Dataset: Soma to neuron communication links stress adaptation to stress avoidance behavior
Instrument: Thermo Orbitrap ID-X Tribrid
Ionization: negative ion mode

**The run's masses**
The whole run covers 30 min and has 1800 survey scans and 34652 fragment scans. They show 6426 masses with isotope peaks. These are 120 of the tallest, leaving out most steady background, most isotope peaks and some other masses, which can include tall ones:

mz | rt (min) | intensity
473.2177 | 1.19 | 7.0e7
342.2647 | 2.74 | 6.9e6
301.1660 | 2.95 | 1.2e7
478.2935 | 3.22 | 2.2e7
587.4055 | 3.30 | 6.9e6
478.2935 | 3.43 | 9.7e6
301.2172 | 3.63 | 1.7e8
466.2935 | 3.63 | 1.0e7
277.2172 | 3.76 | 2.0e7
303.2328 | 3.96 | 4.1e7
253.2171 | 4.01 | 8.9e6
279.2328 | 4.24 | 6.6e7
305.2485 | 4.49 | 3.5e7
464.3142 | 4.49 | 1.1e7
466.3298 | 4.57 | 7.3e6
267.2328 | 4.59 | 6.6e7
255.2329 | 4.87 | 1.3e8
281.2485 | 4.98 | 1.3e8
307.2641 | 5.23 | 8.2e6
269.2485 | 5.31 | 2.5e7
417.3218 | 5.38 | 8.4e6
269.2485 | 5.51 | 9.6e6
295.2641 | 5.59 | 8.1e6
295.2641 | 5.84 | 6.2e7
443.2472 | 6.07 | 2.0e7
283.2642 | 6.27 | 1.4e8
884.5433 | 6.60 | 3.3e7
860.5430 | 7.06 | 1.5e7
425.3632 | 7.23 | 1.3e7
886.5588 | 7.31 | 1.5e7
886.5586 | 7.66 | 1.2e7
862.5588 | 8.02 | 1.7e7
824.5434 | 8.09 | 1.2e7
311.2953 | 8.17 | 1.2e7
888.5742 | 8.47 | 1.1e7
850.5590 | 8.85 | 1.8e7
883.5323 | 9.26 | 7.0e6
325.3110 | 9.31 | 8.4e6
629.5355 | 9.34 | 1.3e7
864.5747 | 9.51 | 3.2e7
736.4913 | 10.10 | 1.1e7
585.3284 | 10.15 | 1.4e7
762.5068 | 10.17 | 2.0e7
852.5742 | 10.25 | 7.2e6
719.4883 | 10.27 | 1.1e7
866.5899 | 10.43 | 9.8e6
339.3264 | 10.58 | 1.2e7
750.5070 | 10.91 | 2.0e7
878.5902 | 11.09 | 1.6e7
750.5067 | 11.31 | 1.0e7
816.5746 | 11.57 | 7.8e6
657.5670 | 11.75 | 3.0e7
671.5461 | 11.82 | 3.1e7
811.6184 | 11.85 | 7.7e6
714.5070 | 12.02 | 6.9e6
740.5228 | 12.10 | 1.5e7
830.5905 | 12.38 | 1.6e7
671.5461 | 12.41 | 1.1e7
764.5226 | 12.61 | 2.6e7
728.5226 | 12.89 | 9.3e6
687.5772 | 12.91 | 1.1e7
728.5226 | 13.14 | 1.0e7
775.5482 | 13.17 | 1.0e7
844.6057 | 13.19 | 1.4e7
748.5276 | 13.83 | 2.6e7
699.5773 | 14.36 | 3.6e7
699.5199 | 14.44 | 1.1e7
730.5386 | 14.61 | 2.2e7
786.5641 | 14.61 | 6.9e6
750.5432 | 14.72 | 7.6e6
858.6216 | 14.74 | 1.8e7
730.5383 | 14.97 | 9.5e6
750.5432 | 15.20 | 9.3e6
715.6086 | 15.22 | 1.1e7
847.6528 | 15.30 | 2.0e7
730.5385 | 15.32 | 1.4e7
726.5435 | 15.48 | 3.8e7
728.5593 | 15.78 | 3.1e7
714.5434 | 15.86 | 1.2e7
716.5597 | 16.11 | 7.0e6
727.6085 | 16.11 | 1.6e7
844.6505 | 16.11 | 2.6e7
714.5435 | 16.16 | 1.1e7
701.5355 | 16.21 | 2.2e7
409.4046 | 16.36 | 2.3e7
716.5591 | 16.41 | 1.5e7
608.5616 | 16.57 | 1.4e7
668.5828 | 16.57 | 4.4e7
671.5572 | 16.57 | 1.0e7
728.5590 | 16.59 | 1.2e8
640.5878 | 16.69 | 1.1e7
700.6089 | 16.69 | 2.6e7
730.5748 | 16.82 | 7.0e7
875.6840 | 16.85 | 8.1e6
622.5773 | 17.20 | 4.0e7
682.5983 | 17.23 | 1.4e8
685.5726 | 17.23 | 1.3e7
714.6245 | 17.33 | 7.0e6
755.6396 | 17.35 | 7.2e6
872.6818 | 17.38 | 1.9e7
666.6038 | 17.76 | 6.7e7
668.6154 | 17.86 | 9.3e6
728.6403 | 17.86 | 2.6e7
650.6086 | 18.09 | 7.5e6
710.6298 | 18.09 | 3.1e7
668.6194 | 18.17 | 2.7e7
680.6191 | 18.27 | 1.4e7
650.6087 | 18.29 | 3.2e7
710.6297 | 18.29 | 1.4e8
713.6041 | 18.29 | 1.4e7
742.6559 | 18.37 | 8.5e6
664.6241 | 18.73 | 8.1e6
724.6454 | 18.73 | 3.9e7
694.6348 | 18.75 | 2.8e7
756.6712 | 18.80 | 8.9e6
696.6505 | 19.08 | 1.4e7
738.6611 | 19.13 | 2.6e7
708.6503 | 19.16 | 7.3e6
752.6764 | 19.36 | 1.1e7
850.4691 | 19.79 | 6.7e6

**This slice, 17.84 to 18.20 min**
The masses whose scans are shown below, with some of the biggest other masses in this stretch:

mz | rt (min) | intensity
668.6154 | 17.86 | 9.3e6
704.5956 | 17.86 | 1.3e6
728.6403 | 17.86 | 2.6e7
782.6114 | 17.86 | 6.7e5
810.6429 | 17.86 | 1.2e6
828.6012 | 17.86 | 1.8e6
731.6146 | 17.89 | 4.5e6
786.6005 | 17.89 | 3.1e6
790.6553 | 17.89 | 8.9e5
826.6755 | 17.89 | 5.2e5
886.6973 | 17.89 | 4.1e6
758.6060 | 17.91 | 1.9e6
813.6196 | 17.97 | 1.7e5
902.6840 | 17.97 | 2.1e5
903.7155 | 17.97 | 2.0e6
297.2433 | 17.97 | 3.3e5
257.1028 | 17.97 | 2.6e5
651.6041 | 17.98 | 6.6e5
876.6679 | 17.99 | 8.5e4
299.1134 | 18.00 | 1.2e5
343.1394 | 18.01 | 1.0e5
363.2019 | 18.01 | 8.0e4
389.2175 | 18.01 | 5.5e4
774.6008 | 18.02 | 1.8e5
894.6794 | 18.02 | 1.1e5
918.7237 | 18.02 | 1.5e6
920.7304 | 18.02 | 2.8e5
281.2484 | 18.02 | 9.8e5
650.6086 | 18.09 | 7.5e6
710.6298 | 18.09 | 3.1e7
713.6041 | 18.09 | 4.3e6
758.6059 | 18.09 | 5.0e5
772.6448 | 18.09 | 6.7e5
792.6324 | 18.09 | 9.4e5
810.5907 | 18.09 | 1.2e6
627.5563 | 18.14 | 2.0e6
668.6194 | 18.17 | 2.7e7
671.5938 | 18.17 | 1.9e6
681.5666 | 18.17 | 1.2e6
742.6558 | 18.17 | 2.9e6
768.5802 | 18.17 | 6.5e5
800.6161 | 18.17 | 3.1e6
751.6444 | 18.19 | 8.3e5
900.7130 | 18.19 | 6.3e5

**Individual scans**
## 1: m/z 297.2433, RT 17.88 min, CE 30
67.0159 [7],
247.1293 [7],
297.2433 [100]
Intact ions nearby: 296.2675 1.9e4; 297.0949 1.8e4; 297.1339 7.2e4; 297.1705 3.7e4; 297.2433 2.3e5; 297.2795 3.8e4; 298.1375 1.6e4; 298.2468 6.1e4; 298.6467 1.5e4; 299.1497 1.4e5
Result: Ion formula probably C18H33O3-. A better scan would help confirm this.

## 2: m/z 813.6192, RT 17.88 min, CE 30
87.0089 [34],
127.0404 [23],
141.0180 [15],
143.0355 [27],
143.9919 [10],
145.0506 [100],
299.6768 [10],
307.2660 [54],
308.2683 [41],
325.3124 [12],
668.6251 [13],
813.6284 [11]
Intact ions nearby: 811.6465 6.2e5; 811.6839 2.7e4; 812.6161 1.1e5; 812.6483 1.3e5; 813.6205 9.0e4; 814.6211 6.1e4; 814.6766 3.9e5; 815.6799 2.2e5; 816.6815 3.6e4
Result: Ion formula probably C46H87NO8P-.

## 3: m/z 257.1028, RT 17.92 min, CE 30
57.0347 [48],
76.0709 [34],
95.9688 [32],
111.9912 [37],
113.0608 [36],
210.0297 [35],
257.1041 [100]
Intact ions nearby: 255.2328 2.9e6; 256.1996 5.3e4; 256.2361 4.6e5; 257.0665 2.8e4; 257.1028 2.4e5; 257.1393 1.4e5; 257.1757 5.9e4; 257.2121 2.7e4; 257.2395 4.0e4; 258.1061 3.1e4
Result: Composition C12H17O6-; not identified further. A better scan would help confirm this. The spectrum may be mixed.

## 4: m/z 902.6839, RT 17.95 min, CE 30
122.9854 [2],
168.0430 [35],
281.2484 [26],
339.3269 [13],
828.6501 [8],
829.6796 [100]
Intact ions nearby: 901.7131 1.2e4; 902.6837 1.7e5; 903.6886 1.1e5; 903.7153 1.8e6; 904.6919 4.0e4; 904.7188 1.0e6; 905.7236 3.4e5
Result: Assigned product ions: 339.3269 C22H43O2-, 281.2484 C18H33O2-, 168.0430 C4H11NO4P-. Fragments are those of a phosphatidylcholine. Mass fits PC 18:1_22:0, C48H94NO8P, as [M+CH3COO]-.

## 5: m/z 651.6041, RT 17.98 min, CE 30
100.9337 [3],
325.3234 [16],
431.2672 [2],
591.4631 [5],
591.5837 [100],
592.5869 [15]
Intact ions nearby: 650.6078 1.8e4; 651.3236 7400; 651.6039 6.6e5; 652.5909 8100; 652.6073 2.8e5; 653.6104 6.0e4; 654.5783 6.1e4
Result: C40H79N2O4-; most likely C38H76N2O2 as [M+CH3COO]-. No structure assigned.
Candidates for C38H76N2O2 [M+CH3COO]-, with the chance of each: CCCCCCCCCCCCCCCCCC(=O)NCCNC(=O)CCCCCCCCCCCCCCCCC (31%) | something else (69%)

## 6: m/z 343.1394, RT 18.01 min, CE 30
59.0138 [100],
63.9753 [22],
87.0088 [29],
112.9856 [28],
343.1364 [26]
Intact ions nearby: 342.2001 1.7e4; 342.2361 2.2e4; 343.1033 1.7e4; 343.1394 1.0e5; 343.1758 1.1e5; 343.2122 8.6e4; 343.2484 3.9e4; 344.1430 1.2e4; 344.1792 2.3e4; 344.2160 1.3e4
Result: Ion formula probably C16H23O8-. A better scan would help confirm this. The spectrum may be mixed.

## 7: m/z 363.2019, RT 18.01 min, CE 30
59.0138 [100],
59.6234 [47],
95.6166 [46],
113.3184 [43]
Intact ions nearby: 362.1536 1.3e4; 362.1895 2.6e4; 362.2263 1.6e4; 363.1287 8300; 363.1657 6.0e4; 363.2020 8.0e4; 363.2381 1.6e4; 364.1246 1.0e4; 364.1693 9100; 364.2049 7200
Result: Composition C17H31O8-; not identified further. A better scan would help confirm this. Some main peaks are unassigned, so the spectrum may be mixed. The spectrum may be mixed.

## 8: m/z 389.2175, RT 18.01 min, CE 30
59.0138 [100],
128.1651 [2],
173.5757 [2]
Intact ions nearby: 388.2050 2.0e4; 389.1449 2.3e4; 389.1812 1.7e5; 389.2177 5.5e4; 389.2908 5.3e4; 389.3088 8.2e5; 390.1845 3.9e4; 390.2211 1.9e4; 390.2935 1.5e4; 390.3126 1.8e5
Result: Composition C19H33O8-; not identified further. A better scan would help confirm this. The spectrum may be mixed.

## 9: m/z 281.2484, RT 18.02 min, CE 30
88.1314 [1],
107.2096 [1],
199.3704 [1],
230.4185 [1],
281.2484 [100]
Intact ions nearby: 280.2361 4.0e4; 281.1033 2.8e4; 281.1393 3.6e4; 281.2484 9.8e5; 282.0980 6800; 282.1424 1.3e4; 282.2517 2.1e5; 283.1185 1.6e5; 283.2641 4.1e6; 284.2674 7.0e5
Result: Ion formula probably C18H33O2-. A better scan would help confirm this.

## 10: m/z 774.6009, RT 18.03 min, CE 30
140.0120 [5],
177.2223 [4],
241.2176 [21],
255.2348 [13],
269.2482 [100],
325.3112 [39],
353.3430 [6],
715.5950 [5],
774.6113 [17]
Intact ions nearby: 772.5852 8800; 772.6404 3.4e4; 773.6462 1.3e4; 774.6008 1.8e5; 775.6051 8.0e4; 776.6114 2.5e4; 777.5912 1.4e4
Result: Peaks explained: 325.3112 C21H41O2-, 269.2482 C17H33O2-, 241.2176 C15H29O2-. PE 17:0_21:0, C43H86NO8P, [M-H]-; phosphatidylethanolamine by its class-specific fragments. The spectrum gives chain length, not branching or attachment site.

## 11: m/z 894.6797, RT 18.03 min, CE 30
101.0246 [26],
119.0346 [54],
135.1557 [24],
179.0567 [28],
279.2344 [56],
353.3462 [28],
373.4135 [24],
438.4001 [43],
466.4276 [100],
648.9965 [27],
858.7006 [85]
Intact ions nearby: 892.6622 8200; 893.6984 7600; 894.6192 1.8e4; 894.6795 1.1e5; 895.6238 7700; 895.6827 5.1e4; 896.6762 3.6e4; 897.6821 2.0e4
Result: Likely the lipid HexCer 43:0;O4 (C49H97NO10, [M+Cl]-).

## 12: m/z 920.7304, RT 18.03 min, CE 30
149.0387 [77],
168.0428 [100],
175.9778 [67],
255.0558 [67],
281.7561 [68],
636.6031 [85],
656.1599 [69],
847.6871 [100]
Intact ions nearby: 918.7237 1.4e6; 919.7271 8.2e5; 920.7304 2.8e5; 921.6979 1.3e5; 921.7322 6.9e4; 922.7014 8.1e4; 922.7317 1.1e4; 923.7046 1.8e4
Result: Ion formula probably C51H100NO12-. What was isolated is the M+2 isotope of that ion.

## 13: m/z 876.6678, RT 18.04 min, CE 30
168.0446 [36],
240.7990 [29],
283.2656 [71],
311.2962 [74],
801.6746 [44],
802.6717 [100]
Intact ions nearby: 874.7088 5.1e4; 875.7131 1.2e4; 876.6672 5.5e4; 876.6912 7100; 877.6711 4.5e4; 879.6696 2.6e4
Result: Ion formula probably C48H95NO10P-.

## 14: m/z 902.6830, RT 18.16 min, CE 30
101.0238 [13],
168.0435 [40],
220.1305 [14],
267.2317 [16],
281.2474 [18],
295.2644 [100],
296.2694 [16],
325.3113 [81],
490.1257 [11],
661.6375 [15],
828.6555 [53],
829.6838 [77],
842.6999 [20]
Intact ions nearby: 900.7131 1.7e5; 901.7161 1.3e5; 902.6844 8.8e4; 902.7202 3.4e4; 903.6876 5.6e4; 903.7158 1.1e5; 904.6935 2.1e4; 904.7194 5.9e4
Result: Fragment formulas: 325.3113 C21H41O2-, 295.2644 C19H35O2-, 168.0435 C4H11NO4P-, 101.0238 C4H5O3-. C50H97NO10P-; most likely C48H94NO8P as [M+CH3COO]-. No structure assigned. Class: Glycerophospholipids.

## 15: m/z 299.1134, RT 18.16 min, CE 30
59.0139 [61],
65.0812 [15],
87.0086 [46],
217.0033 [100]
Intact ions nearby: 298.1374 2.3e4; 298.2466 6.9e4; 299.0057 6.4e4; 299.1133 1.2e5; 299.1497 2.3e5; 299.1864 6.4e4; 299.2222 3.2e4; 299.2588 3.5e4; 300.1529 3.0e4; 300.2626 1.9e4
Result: Ion formula probably C14H19O7-. A better scan would help confirm this. The spectrum may be mixed.

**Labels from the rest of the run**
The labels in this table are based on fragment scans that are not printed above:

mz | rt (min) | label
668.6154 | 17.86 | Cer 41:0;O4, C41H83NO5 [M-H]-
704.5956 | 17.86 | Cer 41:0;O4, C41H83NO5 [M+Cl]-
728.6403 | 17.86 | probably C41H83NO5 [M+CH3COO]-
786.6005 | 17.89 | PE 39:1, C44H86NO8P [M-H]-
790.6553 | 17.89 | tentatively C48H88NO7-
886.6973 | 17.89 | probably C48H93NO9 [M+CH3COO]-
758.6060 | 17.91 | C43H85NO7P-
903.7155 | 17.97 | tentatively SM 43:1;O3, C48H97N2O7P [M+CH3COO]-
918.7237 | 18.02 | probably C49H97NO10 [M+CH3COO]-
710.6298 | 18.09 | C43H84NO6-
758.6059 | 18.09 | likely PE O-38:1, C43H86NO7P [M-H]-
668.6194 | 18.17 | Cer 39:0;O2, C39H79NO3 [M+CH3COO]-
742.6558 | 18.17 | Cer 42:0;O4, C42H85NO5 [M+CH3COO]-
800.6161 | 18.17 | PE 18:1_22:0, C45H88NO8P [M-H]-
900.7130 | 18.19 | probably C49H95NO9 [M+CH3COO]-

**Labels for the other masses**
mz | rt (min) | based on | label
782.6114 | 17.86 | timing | probably [M+CF3COO]- of the molecule that gives 668.6154 (Cer 41:0;O4)
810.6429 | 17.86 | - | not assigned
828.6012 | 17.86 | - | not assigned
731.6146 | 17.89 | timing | probably [M+NO3]- of the molecule that gives 704.5956 (Cer 41:0;O4)
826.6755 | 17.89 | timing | probably [M-H]- of the molecule that gives 886.6973 (C48H93NO9)
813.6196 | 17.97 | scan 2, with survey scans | probably an isotope peak of 812.6163
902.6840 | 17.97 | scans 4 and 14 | PC 18:1_22:0, C48H94NO8P [M+CH3COO]-
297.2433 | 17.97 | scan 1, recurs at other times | tentatively C18H33O3- (perhaps background, or a peak's tail)
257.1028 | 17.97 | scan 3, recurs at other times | probably C12H17O6- (the spectrum may be mixed) (perhaps background, or a peak's tail)
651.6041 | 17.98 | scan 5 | probably C38H76N2O2 [M+CH3COO]-
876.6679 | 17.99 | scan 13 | tentatively C48H95NO10P-
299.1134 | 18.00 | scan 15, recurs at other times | tentatively C14H19O7- (the spectrum may be mixed) (perhaps background, or a peak's tail)
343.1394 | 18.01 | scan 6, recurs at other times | tentatively C16H23O8- (the spectrum may be mixed) (perhaps background, or a peak's tail)
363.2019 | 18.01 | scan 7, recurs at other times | probably C17H31O8- (the spectrum may be mixed) (perhaps background, or a peak's tail)
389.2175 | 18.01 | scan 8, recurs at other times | probably C19H33O8- (the spectrum may be mixed) (perhaps background, or a peak's tail)
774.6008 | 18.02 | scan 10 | PE 17:0_21:0, C43H86NO8P [M-H]-
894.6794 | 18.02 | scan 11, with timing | probably [M+Cl]- of the molecule that gives 918.7237 (C49H97NO10)
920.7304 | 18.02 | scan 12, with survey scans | probably an isotope peak of 918.7237
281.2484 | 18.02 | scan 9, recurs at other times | tentatively C18H33O2- (perhaps background, or a peak's tail)
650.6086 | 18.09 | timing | probably [M-H]- of the molecule that gives 710.6298 (C41H81NO4)
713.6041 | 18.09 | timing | probably [M+NO3]- of the molecule that gives 710.6298 (C41H81NO4)
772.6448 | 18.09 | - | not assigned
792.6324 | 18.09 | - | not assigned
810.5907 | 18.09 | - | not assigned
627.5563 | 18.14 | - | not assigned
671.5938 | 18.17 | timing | probably [M+NO3]- of the molecule that gives 668.6194 (Cer 39:0;O2)
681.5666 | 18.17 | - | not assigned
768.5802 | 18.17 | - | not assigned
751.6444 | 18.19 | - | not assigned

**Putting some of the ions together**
- At 17.86 min, 2 masses probably come from one molecule, Cer 41:0;O4 (C41H83NO5): 668.6154 [M-H]- and 782.6114 [M+CF3COO]-.
- At 17.86 min, 2 masses probably come from one molecule, Cer 41:0;O4 (C41H83NO5): 704.5956 [M+Cl]- and 731.6146 [M+NO3]-.
- At 17.89 min, 2 masses probably come from one molecule, C48H93NO9: 886.6973 [M+CH3COO]- and 826.6755 [M-H]-.
- At 18.02 min, 2 masses probably come from one molecule, C49H97NO10: 918.7237 [M+CH3COO]- and 894.6794 [M+Cl]-.
- At 18.09 min, 3 masses probably come from one molecule, C41H81NO4: 710.6298 [M+CH3COO]-, 650.6086 [M-H]- and 713.6041 [M+NO3]-.
- At 18.17 min, 2 masses probably come from one molecule, Cer 39:0;O2 (C39H79NO3): 668.6194 [M+CH3COO]- and 671.5938 [M+NO3]-.